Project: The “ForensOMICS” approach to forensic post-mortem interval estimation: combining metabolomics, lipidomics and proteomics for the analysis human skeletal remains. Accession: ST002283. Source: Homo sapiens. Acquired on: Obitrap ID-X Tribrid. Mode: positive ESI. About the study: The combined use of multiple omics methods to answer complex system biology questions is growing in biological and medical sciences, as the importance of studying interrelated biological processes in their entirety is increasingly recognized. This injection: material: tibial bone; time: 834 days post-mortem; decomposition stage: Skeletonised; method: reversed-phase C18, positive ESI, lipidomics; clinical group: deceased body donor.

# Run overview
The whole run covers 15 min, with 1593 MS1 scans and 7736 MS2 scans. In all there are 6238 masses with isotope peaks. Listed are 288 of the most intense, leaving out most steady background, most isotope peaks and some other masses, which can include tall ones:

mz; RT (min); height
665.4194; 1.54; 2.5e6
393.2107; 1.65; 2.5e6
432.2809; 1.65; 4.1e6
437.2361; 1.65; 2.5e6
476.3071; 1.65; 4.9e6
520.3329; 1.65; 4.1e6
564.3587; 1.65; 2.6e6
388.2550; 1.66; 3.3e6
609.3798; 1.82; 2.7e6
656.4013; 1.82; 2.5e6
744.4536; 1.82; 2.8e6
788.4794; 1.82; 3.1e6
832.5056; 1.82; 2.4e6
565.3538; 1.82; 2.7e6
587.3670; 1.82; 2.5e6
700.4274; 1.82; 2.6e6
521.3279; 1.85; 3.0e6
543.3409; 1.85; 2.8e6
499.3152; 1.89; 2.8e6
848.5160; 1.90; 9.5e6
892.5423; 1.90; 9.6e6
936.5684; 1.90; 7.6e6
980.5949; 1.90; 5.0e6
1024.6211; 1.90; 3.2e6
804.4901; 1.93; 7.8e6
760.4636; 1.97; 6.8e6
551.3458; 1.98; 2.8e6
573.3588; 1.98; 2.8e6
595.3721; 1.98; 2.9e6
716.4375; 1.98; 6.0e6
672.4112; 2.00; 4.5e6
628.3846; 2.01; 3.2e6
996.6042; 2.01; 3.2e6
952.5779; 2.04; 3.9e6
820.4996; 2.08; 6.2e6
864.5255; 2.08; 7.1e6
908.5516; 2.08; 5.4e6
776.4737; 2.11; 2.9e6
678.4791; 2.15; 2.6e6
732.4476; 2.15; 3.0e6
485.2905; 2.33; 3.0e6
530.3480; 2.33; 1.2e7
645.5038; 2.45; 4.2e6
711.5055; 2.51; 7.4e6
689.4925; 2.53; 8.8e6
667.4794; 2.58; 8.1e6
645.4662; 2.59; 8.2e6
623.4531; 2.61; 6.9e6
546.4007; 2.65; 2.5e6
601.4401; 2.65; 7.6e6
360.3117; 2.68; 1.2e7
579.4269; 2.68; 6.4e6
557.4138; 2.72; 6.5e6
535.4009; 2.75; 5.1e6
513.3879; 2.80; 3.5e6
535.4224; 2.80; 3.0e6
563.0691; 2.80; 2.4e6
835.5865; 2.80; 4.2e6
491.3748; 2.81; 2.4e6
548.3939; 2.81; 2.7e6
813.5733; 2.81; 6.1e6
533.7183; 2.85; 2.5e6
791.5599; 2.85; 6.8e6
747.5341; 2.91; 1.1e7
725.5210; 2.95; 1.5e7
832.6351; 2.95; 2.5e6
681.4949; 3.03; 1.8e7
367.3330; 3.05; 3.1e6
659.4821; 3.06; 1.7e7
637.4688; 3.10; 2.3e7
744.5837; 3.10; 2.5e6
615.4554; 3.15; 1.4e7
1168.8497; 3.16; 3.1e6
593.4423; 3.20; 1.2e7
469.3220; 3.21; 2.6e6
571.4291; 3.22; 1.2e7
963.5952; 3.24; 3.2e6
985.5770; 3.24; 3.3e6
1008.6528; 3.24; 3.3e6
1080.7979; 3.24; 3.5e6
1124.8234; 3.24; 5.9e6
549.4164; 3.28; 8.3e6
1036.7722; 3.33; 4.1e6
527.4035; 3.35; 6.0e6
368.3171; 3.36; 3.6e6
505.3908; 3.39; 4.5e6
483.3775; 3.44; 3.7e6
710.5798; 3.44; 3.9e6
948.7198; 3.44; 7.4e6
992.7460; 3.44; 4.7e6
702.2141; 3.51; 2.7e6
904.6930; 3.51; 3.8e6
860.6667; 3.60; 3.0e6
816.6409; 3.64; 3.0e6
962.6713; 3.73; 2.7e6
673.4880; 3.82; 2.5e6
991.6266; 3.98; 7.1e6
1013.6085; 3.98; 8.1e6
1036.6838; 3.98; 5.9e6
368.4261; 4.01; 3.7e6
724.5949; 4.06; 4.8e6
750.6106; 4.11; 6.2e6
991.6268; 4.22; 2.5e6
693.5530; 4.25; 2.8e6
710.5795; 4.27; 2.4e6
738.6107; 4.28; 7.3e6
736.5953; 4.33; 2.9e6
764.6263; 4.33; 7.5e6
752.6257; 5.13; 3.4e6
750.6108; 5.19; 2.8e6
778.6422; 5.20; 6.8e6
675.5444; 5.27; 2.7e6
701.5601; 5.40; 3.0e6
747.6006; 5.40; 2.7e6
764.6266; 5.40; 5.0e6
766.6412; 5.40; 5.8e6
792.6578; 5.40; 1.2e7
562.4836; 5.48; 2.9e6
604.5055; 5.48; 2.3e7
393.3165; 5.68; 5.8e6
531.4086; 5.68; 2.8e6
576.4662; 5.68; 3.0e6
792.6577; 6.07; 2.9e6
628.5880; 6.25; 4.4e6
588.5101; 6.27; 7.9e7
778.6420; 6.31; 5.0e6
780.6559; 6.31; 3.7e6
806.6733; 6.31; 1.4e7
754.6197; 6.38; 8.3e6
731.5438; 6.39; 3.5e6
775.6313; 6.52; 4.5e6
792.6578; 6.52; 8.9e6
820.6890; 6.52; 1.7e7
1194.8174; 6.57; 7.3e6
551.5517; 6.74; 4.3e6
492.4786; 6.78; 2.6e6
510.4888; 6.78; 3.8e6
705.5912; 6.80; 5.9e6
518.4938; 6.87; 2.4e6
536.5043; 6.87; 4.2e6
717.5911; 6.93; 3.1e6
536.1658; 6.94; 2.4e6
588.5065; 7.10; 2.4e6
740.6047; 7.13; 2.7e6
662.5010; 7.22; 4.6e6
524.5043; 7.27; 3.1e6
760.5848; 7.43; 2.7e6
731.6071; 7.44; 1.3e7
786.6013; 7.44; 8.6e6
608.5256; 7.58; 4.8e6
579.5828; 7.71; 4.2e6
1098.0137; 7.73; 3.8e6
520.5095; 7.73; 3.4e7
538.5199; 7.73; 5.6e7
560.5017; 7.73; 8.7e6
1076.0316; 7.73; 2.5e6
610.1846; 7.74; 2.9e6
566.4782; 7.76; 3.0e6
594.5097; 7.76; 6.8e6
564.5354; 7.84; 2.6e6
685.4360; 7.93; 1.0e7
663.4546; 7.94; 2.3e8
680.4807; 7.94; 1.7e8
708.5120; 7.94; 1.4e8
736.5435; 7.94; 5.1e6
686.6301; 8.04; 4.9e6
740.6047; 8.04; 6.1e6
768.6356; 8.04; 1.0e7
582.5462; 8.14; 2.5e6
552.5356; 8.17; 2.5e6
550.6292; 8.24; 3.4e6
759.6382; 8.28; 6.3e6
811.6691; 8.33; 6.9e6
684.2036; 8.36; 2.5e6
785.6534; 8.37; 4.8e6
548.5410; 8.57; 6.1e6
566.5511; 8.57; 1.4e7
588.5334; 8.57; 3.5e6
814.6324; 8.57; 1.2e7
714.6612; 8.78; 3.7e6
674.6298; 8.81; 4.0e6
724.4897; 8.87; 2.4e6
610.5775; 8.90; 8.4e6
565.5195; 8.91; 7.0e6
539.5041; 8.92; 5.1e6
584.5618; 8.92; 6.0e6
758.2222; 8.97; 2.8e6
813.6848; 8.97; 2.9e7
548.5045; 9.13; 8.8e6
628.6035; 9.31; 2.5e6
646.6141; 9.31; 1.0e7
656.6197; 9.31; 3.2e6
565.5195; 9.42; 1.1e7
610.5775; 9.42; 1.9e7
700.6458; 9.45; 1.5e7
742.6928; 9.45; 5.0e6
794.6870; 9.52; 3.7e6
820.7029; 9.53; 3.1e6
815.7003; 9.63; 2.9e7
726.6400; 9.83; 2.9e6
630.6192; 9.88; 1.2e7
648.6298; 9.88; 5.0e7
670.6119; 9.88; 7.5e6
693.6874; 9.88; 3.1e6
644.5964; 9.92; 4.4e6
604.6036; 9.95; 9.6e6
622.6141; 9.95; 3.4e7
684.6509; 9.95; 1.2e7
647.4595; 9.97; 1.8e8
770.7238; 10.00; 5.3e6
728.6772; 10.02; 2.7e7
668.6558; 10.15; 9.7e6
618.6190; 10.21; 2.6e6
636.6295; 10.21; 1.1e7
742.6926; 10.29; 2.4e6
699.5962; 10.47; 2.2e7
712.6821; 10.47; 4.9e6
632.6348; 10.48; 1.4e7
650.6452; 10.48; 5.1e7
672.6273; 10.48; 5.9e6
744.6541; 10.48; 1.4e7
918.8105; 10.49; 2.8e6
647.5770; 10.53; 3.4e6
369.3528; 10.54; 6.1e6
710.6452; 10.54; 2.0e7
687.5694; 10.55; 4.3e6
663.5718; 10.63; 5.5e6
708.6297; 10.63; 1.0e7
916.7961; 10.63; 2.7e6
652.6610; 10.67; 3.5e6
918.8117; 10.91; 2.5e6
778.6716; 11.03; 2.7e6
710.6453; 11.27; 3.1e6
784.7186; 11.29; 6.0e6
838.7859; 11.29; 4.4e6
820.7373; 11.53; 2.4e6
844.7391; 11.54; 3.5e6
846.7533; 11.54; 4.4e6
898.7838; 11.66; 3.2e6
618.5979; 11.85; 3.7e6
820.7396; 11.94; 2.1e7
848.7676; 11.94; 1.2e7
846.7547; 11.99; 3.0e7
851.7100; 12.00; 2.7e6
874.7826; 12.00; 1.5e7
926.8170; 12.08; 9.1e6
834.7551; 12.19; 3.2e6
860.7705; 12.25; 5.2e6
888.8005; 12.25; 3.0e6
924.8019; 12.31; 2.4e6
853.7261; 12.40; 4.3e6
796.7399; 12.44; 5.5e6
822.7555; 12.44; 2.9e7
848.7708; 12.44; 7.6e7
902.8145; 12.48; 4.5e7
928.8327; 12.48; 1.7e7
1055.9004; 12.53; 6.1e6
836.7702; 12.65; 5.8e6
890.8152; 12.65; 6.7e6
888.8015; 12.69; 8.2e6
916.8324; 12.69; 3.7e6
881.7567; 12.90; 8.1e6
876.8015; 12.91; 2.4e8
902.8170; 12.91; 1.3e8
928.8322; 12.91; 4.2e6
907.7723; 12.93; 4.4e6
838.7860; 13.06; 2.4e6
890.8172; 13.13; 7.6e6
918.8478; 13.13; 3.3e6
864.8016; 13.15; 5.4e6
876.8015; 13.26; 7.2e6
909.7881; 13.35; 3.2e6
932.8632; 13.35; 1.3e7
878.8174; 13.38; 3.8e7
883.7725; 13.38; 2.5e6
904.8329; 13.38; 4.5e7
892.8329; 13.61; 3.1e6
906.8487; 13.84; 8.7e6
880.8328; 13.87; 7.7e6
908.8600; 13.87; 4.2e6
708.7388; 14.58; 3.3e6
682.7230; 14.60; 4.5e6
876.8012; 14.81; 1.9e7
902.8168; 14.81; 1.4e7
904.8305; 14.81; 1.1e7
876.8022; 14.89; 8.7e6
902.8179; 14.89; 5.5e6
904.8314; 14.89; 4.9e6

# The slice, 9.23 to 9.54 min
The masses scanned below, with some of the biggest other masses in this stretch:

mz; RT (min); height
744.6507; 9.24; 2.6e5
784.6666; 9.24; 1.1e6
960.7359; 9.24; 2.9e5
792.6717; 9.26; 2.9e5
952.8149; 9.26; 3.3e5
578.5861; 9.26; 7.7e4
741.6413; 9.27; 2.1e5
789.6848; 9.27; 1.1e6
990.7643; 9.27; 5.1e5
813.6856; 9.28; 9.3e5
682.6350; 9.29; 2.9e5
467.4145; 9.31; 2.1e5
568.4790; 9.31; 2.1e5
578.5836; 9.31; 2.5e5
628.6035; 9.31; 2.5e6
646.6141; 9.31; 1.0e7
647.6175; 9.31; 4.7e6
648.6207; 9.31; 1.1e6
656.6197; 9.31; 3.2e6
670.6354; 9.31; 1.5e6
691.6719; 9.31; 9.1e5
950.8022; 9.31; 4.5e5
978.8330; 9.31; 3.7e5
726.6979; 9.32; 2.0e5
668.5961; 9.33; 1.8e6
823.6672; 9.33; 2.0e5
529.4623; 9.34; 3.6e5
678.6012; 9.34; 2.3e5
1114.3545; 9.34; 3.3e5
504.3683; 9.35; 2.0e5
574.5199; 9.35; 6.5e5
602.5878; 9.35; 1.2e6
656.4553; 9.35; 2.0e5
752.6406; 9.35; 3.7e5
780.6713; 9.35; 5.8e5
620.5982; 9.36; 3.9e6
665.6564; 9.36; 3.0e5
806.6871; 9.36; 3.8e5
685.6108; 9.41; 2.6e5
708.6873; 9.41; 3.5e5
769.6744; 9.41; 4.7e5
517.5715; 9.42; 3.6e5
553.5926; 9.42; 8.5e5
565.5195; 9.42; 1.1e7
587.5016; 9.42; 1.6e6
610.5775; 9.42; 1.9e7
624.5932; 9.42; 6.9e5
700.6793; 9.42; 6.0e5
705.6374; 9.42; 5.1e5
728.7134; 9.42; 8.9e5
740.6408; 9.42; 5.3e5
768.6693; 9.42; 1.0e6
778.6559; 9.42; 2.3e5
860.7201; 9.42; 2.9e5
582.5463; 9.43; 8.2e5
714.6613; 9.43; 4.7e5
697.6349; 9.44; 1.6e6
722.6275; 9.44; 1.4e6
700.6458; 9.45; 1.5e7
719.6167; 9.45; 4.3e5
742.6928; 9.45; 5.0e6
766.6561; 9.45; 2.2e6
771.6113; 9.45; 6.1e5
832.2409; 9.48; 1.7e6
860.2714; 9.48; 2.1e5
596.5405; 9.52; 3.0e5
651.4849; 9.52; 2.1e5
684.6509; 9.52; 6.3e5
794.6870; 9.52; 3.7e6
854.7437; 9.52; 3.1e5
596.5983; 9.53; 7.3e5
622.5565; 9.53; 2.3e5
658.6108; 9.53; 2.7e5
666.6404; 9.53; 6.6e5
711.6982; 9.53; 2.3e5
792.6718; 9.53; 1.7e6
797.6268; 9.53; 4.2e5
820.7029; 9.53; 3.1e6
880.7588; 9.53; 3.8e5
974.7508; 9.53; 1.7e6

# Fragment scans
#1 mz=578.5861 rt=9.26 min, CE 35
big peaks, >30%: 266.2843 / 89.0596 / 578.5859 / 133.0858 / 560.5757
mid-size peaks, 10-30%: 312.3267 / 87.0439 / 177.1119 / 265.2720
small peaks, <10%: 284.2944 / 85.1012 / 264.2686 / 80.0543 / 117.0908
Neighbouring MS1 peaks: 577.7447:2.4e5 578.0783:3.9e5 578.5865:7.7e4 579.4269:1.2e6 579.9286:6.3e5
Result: The ion is C38H76NO2+. (p = 1.00).
Peaks: 85.1012 C6H13+ | 87.0439 C4H7O2+ | 117.0908 C6H13O2+ | 264.2686 C18H34N+ | 266.2843 C18H36N+ | 284.2944 C18H38NO+ | 312.3267 C20H42NO+ | 560.5757 C38H74NO+ | 578.5859 C38H76NO2+ precursor
Candidates for C38H75NO2 [M+H]+, with the chance of each: N-[(E,2S,3R)-3-hydroxyoctadec-4-en-2-yl]icosanamide, CCCCCCCCCCCCCC=CC(O)C(C)NC(=O)CCCCCCCCCCCCCCCCCCC 24% | not listed 76%

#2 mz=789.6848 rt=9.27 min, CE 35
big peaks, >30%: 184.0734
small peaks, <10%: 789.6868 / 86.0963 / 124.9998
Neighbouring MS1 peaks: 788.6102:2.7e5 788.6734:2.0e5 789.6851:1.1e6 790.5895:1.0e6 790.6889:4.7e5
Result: C45H94N2O6P+; most likely C45H93N2O6P as [M+H]+. No structure assigned. (p = 0.97). Likely class: Sphingolipids.
Peaks: 86.0963 C5H12N+ | 124.9998 C2H6O4P+ | 184.0734 C5H15NO4P+ | 789.6868 C45H94N2O6P+ precursor

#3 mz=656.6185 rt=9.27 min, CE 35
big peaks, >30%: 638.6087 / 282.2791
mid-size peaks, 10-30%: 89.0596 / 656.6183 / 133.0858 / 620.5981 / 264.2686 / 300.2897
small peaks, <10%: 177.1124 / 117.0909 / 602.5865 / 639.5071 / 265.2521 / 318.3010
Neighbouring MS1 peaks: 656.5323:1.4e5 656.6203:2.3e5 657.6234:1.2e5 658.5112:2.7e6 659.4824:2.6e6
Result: [M+H]+ of Cer 40:0;O4, C40H81NO5. (p = 0.92).
Peaks: 117.0909 C6H13O2+ | 264.2686 C18H34N+ | 265.2521 C18H33O+ | 282.2791 C18H36NO+ | 300.2897 C18H38NO2+ | 318.3010 C18H40NO3+ | 602.5865 C40H76NO2+ | 620.5981 C40H78NO3+ | 638.6087 C40H80NO4+ | 656.6183 C40H82NO5+ precursor

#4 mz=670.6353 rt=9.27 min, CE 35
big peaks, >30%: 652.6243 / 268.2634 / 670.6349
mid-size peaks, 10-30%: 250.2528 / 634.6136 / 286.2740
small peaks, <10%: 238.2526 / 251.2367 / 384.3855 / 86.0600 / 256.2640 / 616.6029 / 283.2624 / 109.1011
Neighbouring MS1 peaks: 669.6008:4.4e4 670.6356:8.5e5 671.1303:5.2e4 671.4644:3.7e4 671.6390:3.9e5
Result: C41H84NO5+; most likely C41H83NO5 as [M+H]+. No structure assigned. (p = 0.98).
Peaks: 238.2526 C16H32N+ | 250.2528 C17H32N+ | 251.2367 C17H31O+ | 268.2634 C17H34NO+ | 286.2740 C17H36NO2+ | 634.6136 C41H80NO3+ | 652.6243 C41H82NO4+ | 670.6349 C41H84NO5+ precursor

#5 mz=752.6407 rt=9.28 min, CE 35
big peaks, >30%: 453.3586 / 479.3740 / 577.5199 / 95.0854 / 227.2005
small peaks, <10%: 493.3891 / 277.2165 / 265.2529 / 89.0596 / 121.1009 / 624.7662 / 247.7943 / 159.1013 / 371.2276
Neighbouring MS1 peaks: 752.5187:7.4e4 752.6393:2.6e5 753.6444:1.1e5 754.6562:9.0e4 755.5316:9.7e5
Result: The ion is C45H86NO7+. (p = 0.98). Likely class: Glycerolipids.
Peaks: 95.0854 C7H11+ | 121.1009 C9H13+ | 159.1013 C8H15O3+ | 227.2005 C14H27O2+ | 265.2529 C18H33O+ | 277.2165 C18H29O2+ | 453.3586 C27H49O5+ | 479.3740 C29H51O5+ | 493.3891 C30H53O5+ | 577.5199 C37H69O4+

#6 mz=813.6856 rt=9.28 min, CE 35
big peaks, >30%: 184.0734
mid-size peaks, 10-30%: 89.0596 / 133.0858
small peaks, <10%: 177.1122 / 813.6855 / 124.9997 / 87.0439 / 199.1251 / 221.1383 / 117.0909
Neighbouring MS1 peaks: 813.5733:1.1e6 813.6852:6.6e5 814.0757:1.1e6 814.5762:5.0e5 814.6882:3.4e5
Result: [M+H]+ of SM 42:2;O2, C47H93N2O6P. (p = 0.97).
Peaks: 87.0439 C4H7O2+ | 124.9997 C2H6O4P+ | 184.0734 C5H15NO4P+ | 813.6855 C47H94N2O6P+ precursor

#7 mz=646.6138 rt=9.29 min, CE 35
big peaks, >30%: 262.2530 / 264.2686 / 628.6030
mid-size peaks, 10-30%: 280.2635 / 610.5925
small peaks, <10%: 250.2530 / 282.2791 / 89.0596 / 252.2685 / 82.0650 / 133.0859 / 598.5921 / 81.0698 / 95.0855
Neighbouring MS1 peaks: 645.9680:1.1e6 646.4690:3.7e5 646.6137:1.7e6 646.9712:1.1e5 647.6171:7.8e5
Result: [M+H]+ of Cer 42:3;O2, C42H79NO3 (rule-based lipid annotation). Only the total of carbons and double bonds is known.
Peaks: 82.0650 C5H8N+ | 250.2530 C17H32N+ | 252.2685 C17H34N+ | 262.2530 C18H32N+ | 264.2686 C18H34N+ | 280.2635 C18H34NO+ | 282.2791 C18H36NO+ | 610.5925 C42H76NO+ | 628.6030 C42H78NO2+

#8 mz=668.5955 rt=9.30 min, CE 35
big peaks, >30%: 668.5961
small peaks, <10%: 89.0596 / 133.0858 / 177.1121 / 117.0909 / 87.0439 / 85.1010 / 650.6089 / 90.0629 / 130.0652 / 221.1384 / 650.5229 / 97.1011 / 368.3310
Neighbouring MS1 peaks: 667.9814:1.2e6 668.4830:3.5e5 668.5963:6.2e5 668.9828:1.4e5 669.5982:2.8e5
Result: Comes out with scan 7, and the two masses fit one molecule, C42H79NO3, as [M+H]+ there and [M+Na]+ here. [M+Na]+ of Cer 42:3;O2, C42H79NO3. Another ion of the same compound would help confirm this. (p = 0.92).
Peaks: 85.1010 C6H13+ | 87.0439 C4H7O2+ | 97.1011 C7H13+ | 117.0909 C6H13O2+ | 130.0652 C9H8N+ | 668.5961 C42H79NNaO3+ precursor

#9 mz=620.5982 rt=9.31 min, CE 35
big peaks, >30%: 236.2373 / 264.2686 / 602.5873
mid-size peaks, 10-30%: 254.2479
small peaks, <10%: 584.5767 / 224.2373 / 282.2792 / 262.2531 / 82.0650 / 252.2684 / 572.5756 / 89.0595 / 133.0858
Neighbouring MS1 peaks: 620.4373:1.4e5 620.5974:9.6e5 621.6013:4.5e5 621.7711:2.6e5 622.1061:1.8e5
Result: ceramide; Cer 40:2;O2; C40H77NO3; [M+H]+. Sum composition; the individual chains are not resolved.
Peaks: 82.0650 C5H8N+ | 224.2373 C15H30N+ | 236.2373 C16H30N+ | 254.2479 C16H32NO+ | 262.2531 C18H32N+ | 264.2686 C18H34N+ | 282.2792 C18H36NO+ | 584.5767 C40H74NO+ | 602.5873 C40H76NO2+

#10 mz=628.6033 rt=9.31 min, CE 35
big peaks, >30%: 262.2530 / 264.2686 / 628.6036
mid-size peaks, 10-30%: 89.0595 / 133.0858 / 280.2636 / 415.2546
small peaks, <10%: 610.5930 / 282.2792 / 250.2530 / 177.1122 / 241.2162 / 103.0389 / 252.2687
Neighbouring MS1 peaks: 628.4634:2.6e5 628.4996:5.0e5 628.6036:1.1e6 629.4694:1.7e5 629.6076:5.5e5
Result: Elutes with scan 7, and together they fit one molecule, C42H79NO3, as [M+H]+ there and [M+H-H2O]+ here. That would make the ion C42H78NO2+.
Peaks: 241.2162 C15H29O2+ | 250.2530 C17H32N+ | 252.2687 C17H34N+ | 262.2530 C18H32N+ | 264.2686 C18H34N+ | 280.2636 C18H34NO+ | 282.2792 C18H36NO+ | 610.5930 C42H76NO+ | 628.6036 C42H78NO2+ precursor

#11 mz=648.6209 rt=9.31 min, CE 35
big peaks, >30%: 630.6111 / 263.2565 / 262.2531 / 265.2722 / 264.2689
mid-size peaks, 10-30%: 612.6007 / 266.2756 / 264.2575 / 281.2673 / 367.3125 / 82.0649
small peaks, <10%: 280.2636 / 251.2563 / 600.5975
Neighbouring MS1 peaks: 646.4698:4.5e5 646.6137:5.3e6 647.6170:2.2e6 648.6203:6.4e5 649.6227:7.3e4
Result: Losses from the precursor: H2O to 630.6111, 2 H2O to 612.6007. Low-mass fragments fit 82.0649 C5H8N+.

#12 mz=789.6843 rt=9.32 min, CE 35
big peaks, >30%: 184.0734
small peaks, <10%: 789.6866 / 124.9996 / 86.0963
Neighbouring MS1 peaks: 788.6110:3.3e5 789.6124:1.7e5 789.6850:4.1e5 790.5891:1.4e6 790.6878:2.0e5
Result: Fragments are those of a sphingomyelin. Mass fits SM 40:0;O2, C45H93N2O6P, as [M+H]+.
Peaks: 86.0963 C5H12N+ | 124.9996 C2H6O4P+ | 184.0734 C5H15NO4P+ | 789.6866 C45H94N2O6P+ precursor

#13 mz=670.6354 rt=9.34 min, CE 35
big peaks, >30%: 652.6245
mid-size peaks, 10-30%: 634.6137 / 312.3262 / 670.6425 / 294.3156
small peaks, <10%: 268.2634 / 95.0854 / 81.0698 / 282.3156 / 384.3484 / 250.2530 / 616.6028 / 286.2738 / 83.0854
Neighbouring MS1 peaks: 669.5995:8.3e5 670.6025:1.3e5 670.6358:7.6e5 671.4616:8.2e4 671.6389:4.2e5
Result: Tentatively the lipid Cer 41:0;O4 (C41H83NO5, [M+H]+). (p = 0.89).
Peaks: 81.0698 C6H9+ | 95.0854 C7H11+ | 250.2530 C17H32N+ | 268.2634 C17H34NO+ | 282.3156 C19H40N+ | 286.2738 C17H36NO2+ | 294.3156 C20H40N+ | 312.3262 C20H42NO+ | 384.3484 C23H46NO3+ | 616.6028 C41H78NO2+ | 634.6137 C41H80NO3+ | 652.6245 C41H82NO4+

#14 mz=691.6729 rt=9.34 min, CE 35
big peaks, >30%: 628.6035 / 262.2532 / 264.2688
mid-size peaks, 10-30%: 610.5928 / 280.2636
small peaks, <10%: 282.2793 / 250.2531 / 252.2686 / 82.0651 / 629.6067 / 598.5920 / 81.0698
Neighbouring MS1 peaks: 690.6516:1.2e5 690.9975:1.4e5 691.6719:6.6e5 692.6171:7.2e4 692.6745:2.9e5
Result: C44H87N2O3+; most likely C44H83NO3 as [M+NH4]+. No structure assigned. (p = 0.94). Likely class: Sphingolipids.
Peaks: 82.0651 C5H8N+ | 250.2531 C17H32N+ | 252.2686 C17H34N+ | 262.2532 C18H32N+ | 264.2688 C18H34N+ | 280.2636 C18H34NO+ | 282.2793 C18H36NO+ | 610.5928 C42H76NO+ | 628.6035 C42H78NO2+

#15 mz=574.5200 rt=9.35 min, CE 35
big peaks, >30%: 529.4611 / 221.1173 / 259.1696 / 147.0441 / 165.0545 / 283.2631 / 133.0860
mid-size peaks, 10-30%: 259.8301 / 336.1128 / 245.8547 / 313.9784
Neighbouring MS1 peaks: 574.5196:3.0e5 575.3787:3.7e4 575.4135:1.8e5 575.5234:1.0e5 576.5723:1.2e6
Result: C37H68NO3+; most likely C37H64O3 as [M+NH4]+. No structure assigned. (p = 0.75).
Peaks: 147.0441 C9H7O2+ | 165.0545 C9H9O3+ | 221.1173 C13H17O3+ | 259.1696 C17H23O2+ | 283.2631 C18H35O2+ | 529.4611 C35H61O3+
Candidates for C37H64O3 [M+NH4]+, with the chance of each: CCCCCCCCCCCCCCCCCCCCOC(=O)C=Cc1cc(C(C)(C)C)c(O)c(C(C)(C)C)c1 (in silico) 20% | not listed 80%

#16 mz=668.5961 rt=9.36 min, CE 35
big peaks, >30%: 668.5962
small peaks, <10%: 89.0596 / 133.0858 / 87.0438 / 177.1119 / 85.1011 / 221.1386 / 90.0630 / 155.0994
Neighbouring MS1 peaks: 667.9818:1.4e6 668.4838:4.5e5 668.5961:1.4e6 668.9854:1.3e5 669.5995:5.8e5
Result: Appears at about the same time as scan 7, and the two masses fit one molecule, C42H79NO3, as [M+H]+ there and [M+Na]+ here. [M+Na]+ of Cer 42:3;O2, C42H79NO3. Another ion of the same compound would help confirm this. (p = 0.92).
Peaks: 85.1011 C6H13+ | 87.0438 C4H7O2+ | 668.5962 C42H79NNaO3+ precursor

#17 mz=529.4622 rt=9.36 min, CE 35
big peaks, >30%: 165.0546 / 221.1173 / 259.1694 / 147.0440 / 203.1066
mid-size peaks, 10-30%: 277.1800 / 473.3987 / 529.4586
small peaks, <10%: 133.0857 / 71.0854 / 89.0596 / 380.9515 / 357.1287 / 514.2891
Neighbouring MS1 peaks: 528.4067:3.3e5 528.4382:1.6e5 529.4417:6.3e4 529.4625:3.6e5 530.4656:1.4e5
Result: [M+H]+ of C35H60O3; a weak lead is CCCCCCCCCCCCCCCCCCOC(=O)C=Cc1cc(C(C)(C)C)c(O)c(C(C)(C)C)c1 or something close to it. (p = 0.69).
Peaks: 71.0854 C5H11+ | 147.0440 C9H7O2+ | 165.0546 C9H9O3+ | 203.1066 C13H15O2+ | 221.1173 C13H17O3+ | 259.1694 C17H23O2+ | 277.1800 C17H25O3+ | 473.3987 C31H53O3+ | 529.4586 C35H61O3+ precursor

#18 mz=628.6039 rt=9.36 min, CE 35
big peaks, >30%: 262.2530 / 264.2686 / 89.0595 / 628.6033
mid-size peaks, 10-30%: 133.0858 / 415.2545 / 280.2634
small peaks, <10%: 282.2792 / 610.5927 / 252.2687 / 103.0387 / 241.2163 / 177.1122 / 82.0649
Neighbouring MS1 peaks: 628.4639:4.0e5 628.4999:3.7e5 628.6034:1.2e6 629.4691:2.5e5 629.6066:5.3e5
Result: Appears at about the same time as scan 7, and together they fit one molecule, C42H79NO3, as [M+H]+ there and [M+H-H2O]+ here. That would make the ion C42H78NO2+.
Peaks: 82.0649 C5H8N+ | 241.2163 C15H29O2+ | 252.2687 C17H34N+ | 262.2530 C18H32N+ | 264.2686 C18H34N+ | 280.2634 C18H34NO+ | 282.2792 C18H36NO+ | 610.5927 C42H76NO+ | 628.6033 C42H78NO2+ precursor

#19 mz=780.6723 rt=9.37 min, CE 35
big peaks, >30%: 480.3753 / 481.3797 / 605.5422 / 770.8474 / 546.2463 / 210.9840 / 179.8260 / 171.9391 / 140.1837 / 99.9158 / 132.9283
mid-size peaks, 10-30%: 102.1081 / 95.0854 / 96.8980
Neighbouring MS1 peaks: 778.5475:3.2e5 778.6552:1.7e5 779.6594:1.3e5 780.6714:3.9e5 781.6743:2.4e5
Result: The ion is C47H90NO7+. This scan alone may not settle the call. Much of the strong signal is not assigned to this ion.

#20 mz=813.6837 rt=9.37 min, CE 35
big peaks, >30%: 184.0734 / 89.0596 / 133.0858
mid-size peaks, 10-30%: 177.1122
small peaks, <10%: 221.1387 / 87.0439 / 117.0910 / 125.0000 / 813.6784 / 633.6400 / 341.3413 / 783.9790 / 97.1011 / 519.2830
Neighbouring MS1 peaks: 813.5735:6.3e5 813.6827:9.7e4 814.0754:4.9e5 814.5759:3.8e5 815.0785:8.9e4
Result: [M+H]+ of SM 42:2;O2, C47H93N2O6P. (p = 0.96).
Peaks: 87.0439 C4H7O2+ | 117.0910 C6H13O2+ | 125.0000 C2H6O4P+ | 184.0734 C5H15NO4P+ | 813.6784 C47H94N2O6P+ precursor

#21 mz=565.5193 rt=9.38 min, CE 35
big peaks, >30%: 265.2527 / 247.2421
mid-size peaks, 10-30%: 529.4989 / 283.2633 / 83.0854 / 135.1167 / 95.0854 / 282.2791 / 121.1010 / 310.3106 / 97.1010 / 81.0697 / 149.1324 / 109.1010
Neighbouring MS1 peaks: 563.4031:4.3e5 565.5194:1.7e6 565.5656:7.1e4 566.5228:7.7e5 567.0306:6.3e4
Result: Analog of DG 36:2; mass difference -56.0262, -C3H4O. So [M+H]+ of C36H68O4. The scaffold is a hypothesis.
Peaks: 81.0697 C6H9+ | 83.0854 C6H11+ | 95.0854 C7H11+ | 97.1010 C7H13+ | 109.1010 C8H13+ | 121.1010 C9H13+ | 135.1167 C10H15+ | 149.1324 C11H17+ | 247.2421 C18H31+ | 265.2527 C18H33O+ | 283.2633 C18H35O2+ | 529.4989 C36H65O2+

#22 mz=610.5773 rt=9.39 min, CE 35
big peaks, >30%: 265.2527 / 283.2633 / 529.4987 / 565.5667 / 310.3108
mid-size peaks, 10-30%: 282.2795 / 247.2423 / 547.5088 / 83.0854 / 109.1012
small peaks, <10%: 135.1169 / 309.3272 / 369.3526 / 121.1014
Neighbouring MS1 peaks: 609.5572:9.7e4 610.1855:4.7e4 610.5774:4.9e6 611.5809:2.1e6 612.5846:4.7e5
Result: The ion is C38H76NO4+. (p = 0.97). Likely class: Fatty Acyls.
Peaks: 83.0854 C6H11+ | 109.1012 C8H13+ | 121.1014 C9H13+ | 135.1169 C10H15+ | 247.2423 C18H31+ | 265.2527 C18H33O+ | 282.2795 C18H36NO+ | 283.2633 C18H35O2+ | 310.3108 C20H40NO+ | 529.4987 C36H65O2+ | 547.5088 C36H67O3+

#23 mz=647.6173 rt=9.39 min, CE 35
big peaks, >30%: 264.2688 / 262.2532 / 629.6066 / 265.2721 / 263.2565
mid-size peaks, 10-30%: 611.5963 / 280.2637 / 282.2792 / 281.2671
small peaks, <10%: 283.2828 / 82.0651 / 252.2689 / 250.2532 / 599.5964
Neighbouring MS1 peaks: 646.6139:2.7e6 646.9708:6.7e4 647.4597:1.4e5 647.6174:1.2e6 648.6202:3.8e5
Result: The ion is C42H80NO3+. What was isolated is the M+1 isotope of that ion.

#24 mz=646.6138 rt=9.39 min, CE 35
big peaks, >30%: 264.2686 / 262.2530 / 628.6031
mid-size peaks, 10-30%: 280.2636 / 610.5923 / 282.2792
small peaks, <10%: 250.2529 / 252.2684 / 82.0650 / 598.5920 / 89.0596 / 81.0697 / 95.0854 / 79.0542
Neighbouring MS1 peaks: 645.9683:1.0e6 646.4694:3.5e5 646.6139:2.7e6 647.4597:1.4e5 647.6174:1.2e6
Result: Fragments are those of a ceramide. Mass fits Cer 42:3;O2, C42H79NO3, as [M+H]+.
Peaks: 82.0650 C5H8N+ | 250.2529 C17H32N+ | 252.2684 C17H34N+ | 262.2530 C18H32N+ | 264.2686 C18H34N+ | 280.2636 C18H34NO+ | 282.2792 C18H36NO+ | 598.5920 C41H76NO+ | 610.5923 C42H76NO+ | 628.6031 C42H78NO2+

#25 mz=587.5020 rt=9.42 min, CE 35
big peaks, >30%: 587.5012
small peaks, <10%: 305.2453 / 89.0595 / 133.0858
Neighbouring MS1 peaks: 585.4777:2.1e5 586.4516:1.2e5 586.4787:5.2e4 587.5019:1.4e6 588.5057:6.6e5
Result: Appears at about the same time as scan 21, and together they fit one molecule, C36H68O4, as [M+H]+ there and [M+Na]+ here. That would make the ion C36H68NaO4+.
Peaks: 305.2453 C18H34NaO2+ | 587.5012 C36H68NaO4+ precursor

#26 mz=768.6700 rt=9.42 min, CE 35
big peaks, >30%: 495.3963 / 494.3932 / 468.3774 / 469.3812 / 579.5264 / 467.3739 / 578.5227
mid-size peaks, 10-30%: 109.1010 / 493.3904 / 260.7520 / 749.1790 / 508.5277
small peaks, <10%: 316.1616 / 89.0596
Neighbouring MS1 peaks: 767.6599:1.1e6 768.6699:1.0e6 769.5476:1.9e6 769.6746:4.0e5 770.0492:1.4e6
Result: Low-mass fragments fit 109.1010 C8H13+, 89.0596 C4H9O2+.

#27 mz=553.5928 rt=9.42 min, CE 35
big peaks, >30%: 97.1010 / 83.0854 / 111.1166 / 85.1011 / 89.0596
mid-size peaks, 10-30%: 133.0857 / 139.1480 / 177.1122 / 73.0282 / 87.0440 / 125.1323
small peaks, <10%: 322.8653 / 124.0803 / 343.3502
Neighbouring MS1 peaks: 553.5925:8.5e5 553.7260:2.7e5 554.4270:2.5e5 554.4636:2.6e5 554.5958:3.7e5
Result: Low-mass fragments fit 139.1480 C10H19+, 125.1323 C9H17+, 111.1166 C8H15+, 97.1010 C7H13+, 89.0596 C4H9O2+, 87.0440 C4H7O2+, 85.1011 C6H13+, 83.0854 C6H11+, 73.0282 C3H5O2+. Possible markers: 89.0596 (polyethylene glycol unit).

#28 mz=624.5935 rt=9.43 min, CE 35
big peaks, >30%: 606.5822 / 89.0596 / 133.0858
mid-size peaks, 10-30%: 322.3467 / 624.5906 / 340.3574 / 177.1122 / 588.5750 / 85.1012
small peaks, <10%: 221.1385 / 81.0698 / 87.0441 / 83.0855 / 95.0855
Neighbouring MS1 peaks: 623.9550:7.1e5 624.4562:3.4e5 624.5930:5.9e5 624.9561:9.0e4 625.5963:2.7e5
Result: Tentatively the lipid Cer 39:1;O3 (C39H77NO4, [M+H]+). (p = 0.92) The spectrum may be mixed.
Peaks: 81.0698 C6H9+ | 83.0855 C6H11+ | 85.1012 C6H13+ | 87.0441 C4H7O2+ | 95.0855 C7H11+ | 322.3467 C22H44N+ | 340.3574 C22H46NO+ | 606.5822 C39H76NO3+ | 624.5906 C39H78NO4+ precursor

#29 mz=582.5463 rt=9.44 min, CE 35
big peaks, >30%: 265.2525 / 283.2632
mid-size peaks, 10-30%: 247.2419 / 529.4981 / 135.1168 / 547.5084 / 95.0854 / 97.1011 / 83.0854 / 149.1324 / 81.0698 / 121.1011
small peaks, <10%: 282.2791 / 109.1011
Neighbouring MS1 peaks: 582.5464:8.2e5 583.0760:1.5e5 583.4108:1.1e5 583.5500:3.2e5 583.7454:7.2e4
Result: The ion is C36H72NO4+. (p = 0.99). Likely class: Fatty Acyls.
Peaks: 81.0698 C6H9+ | 83.0854 C6H11+ | 95.0854 C7H11+ | 97.1011 C7H13+ | 109.1011 C8H13+ | 121.1011 C9H13+ | 135.1168 C10H15+ | 149.1324 C11H17+ | 247.2419 C18H31+ | 265.2525 C18H33O+ | 282.2791 C18H36NO+ | 283.2632 C18H35O2+ | 529.4981 C36H65O2+ | 547.5084 C36H67O3+

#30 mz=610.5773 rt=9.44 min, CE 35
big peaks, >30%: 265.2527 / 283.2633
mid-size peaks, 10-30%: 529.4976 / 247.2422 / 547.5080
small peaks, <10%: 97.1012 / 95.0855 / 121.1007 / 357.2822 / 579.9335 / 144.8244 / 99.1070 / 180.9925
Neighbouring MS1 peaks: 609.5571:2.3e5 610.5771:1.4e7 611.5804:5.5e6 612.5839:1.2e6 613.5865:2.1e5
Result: The ion is C38H76NO4+. (p = 0.99).
Peaks: 95.0855 C7H11+ | 97.1012 C7H13+ | 121.1007 C9H13+ | 247.2422 C18H31+ | 265.2527 C18H33O+ | 283.2633 C18H35O2+ | 529.4976 C36H65O2+ | 547.5080 C36H67O3+

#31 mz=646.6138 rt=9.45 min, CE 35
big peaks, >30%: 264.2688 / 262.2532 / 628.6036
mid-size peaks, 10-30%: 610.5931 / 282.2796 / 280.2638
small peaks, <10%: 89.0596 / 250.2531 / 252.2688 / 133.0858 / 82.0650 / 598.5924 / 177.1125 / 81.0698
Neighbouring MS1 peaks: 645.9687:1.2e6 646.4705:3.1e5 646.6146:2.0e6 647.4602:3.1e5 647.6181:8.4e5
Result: ceramide; Cer 42:3;O2; C42H79NO3; [M+H]+. Sum composition; the individual chains are not resolved.
Peaks: 82.0650 C5H8N+ | 250.2531 C17H32N+ | 252.2688 C17H34N+ | 262.2532 C18H32N+ | 264.2688 C18H34N+ | 280.2638 C18H34NO+ | 282.2796 C18H36NO+ | 610.5931 C42H76NO+ | 628.6036 C42H78NO2+

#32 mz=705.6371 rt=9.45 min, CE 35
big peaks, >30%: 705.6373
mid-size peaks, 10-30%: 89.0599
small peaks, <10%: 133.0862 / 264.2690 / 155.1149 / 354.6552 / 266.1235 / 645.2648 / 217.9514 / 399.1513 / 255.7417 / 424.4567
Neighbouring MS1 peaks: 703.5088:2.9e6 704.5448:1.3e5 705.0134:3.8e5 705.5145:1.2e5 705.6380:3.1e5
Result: Low-mass fragments fit 89.0599 C4H9O2+. Possible markers: 89.0599 (polyethylene glycol unit). The spectrum may be mixed.

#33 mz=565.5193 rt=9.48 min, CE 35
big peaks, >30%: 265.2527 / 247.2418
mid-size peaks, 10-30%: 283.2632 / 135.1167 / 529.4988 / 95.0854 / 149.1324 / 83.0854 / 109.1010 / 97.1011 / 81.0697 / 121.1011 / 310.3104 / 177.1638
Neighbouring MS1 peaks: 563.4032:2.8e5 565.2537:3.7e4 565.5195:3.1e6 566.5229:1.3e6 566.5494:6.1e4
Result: The ion is C36H69O4+. (p = 1.00). Likely class: Fatty Acyls.
Peaks: 81.0697 C6H9+ | 83.0854 C6H11+ | 95.0854 C7H11+ | 97.1011 C7H13+ | 109.1010 C8H13+ | 121.1011 C9H13+ | 135.1167 C10H15+ | 149.1324 C11H17+ | 177.1638 C13H21+ | 247.2418 C18H31+ | 265.2527 C18H33O+ | 283.2632 C18H35O2+ | 529.4988 C36H65O2+

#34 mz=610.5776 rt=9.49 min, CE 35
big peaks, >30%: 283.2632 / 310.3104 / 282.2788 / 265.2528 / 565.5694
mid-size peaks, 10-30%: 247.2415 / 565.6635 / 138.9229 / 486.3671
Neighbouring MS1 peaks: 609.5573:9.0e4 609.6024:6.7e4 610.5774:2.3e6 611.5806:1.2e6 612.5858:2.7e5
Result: The ion is C38H76NO4+. (p = 0.97). Likely class: Fatty Acyls.
Peaks: 247.2415 C18H31+ | 265.2528 C18H33O+ | 282.2788 C18H36NO+ | 283.2632 C18H35O2+ | 310.3104 C20H40NO+

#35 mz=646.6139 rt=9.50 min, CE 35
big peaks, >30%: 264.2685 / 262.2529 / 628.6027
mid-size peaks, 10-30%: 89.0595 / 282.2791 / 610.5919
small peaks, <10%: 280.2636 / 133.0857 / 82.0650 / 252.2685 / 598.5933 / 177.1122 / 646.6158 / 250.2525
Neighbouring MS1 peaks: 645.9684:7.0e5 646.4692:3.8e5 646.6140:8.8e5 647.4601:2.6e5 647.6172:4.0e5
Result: [M+H]+ of Cer 42:3;O2, C42H79NO3. (p = 0.97).
Peaks: 82.0650 C5H8N+ | 252.2685 C17H34N+ | 262.2529 C18H32N+ | 264.2685 C18H34N+ | 280.2636 C18H34NO+ | 282.2791 C18H36NO+ | 598.5933 C41H76NO+ | 610.5919 C42H76NO+ | 628.6027 C42H78NO2+ | 646.6158 C42H80NO3+ precursor

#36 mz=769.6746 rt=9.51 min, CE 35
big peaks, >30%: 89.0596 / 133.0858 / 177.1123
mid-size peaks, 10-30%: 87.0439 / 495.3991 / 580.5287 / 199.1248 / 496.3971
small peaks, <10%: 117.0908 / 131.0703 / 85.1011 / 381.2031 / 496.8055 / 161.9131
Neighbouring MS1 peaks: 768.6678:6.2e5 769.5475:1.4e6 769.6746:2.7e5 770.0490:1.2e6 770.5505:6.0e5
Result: Low-mass fragments fit 131.0703 C6H11O3+, 117.0908 C6H13O2+, 89.0596 C4H9O2+, 87.0439 C4H7O2+, 85.1011 C6H13+. Possible markers: 89.0596 (polyethylene glycol unit). The spectrum may be mixed.

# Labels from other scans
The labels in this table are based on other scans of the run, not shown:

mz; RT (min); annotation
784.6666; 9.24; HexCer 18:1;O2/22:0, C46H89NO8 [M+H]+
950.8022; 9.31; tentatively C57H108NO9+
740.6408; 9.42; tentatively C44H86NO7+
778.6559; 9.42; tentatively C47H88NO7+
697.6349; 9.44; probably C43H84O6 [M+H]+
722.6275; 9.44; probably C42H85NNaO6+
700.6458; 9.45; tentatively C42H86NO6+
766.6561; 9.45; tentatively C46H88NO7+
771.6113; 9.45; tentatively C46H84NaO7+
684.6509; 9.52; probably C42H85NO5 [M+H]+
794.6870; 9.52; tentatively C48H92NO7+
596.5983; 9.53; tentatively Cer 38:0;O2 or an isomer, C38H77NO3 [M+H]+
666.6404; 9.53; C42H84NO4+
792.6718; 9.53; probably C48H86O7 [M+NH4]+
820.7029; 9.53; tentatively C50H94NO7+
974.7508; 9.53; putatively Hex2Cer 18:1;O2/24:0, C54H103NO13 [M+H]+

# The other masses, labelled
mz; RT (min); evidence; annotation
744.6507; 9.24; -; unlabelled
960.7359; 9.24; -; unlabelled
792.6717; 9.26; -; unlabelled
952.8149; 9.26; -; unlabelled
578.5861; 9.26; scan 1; C38H76NO2+
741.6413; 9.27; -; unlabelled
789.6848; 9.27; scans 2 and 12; SM 40:0;O2, C45H93N2O6P [M+H]+
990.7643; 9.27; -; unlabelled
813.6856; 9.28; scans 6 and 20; SM 42:2;O2, C47H93N2O6P [M+H]+
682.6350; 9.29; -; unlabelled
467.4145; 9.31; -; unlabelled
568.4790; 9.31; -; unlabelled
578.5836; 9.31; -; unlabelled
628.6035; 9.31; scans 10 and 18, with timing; probably [M+H-H2O]+ of the molecule that gives 646.6141 (Cer 42:3;O2)
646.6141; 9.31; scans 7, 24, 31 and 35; Cer 42:3;O2, C42H79NO3 [M+H]+
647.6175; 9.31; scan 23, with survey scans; probably an isotope peak of 646.6141
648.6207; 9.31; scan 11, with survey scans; probably an isotope peak of 646.6141
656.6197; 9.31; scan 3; Cer 40:0;O4, C40H81NO5 [M+H]+
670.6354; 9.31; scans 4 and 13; tentatively Cer 41:0;O4, C41H83NO5 [M+H]+
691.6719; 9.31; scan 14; probably C44H83NO3 [M+NH4]+
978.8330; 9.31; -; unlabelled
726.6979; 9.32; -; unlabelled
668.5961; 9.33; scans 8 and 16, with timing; probably [M+Na]+ of the molecule that gives 646.6141 (Cer 42:3;O2)
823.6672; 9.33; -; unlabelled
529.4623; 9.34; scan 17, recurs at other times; tentatively CCCCCCCCCCCCCCCCCCOC(=O)C=Cc1cc(C(C)(C)C)c(O)c(C(C)(C)C)c1 or an isomer, C35H60O3 [M+H]+, usually a lab contaminant (perhaps background, or a peak's tail)
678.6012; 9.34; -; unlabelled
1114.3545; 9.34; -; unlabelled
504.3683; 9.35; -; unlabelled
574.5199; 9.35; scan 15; probably C37H64O3 [M+NH4]+
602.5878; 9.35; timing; probably [M+H-H2O]+ of the molecule that gives 620.5982 (Cer 40:2;O2)
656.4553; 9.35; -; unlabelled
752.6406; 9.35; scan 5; C45H86NO7+
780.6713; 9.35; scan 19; probably C47H90NO7+ (the spectrum may be mixed)
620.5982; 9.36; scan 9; Cer 40:2;O2, C40H77NO3 [M+H]+
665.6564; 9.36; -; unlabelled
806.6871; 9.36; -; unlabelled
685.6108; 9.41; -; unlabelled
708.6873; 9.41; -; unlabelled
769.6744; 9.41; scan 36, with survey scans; probably an isotope peak of 768.6693
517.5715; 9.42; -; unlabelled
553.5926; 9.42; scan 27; unlabelled
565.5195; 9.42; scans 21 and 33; probably C36H68O4 [M+H]+
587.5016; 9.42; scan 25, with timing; probably [M+Na]+ of the molecule that gives 565.5195 (C36H68O4)
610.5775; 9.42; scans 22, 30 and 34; C38H76NO4+
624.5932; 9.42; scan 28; tentatively Cer 39:1;O3, C39H77NO4 [M+H]+ (the spectrum may be mixed)
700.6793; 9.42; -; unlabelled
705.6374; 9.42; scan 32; unlabelled
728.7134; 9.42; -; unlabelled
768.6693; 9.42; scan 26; unlabelled
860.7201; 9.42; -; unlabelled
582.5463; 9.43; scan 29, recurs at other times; C36H72NO4+ (perhaps background, or a peak's tail)
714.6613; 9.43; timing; probably [M+NH4]+ of the molecule that gives 697.6349 (C43H84O6)
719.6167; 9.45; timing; probably [M+Na]+ of the molecule that gives 697.6349 (C43H84O6)
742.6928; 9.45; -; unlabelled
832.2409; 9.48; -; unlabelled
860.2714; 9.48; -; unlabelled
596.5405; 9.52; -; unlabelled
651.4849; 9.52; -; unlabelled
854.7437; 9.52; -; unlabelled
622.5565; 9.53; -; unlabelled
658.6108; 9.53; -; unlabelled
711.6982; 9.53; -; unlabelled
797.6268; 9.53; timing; probably [M+Na]+ of the molecule that gives 792.6718 (C48H86O7)
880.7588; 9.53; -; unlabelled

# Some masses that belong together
- At 9.31 min, 3 masses probably come from one molecule, Cer 42:3;O2 (C42H79NO3): 646.6141 [M+H]+, 668.5961 [M+Na]+ and 628.6035 [M+H-H2O]+.
- At 9.36 min, 2 masses probably come from one molecule, Cer 40:2;O2 (C40H77NO3): 620.5982 [M+H]+ and 602.5878 [M+H-H2O]+.
- At 9.42 min, 2 masses probably come from one molecule, C36H68O4: 565.5195 [M+H]+ and 587.5016 [M+Na]+.
- At 9.44 min, 3 masses probably come from one molecule, C43H84O6: 697.6349 [M+H]+, 719.6167 [M+Na]+ and 714.6613 [M+NH4]+.
- At 9.53 min, 2 masses probably come from one molecule, C48H86O7: 792.6718 [M+NH4]+ and 797.6268 [M+Na]+.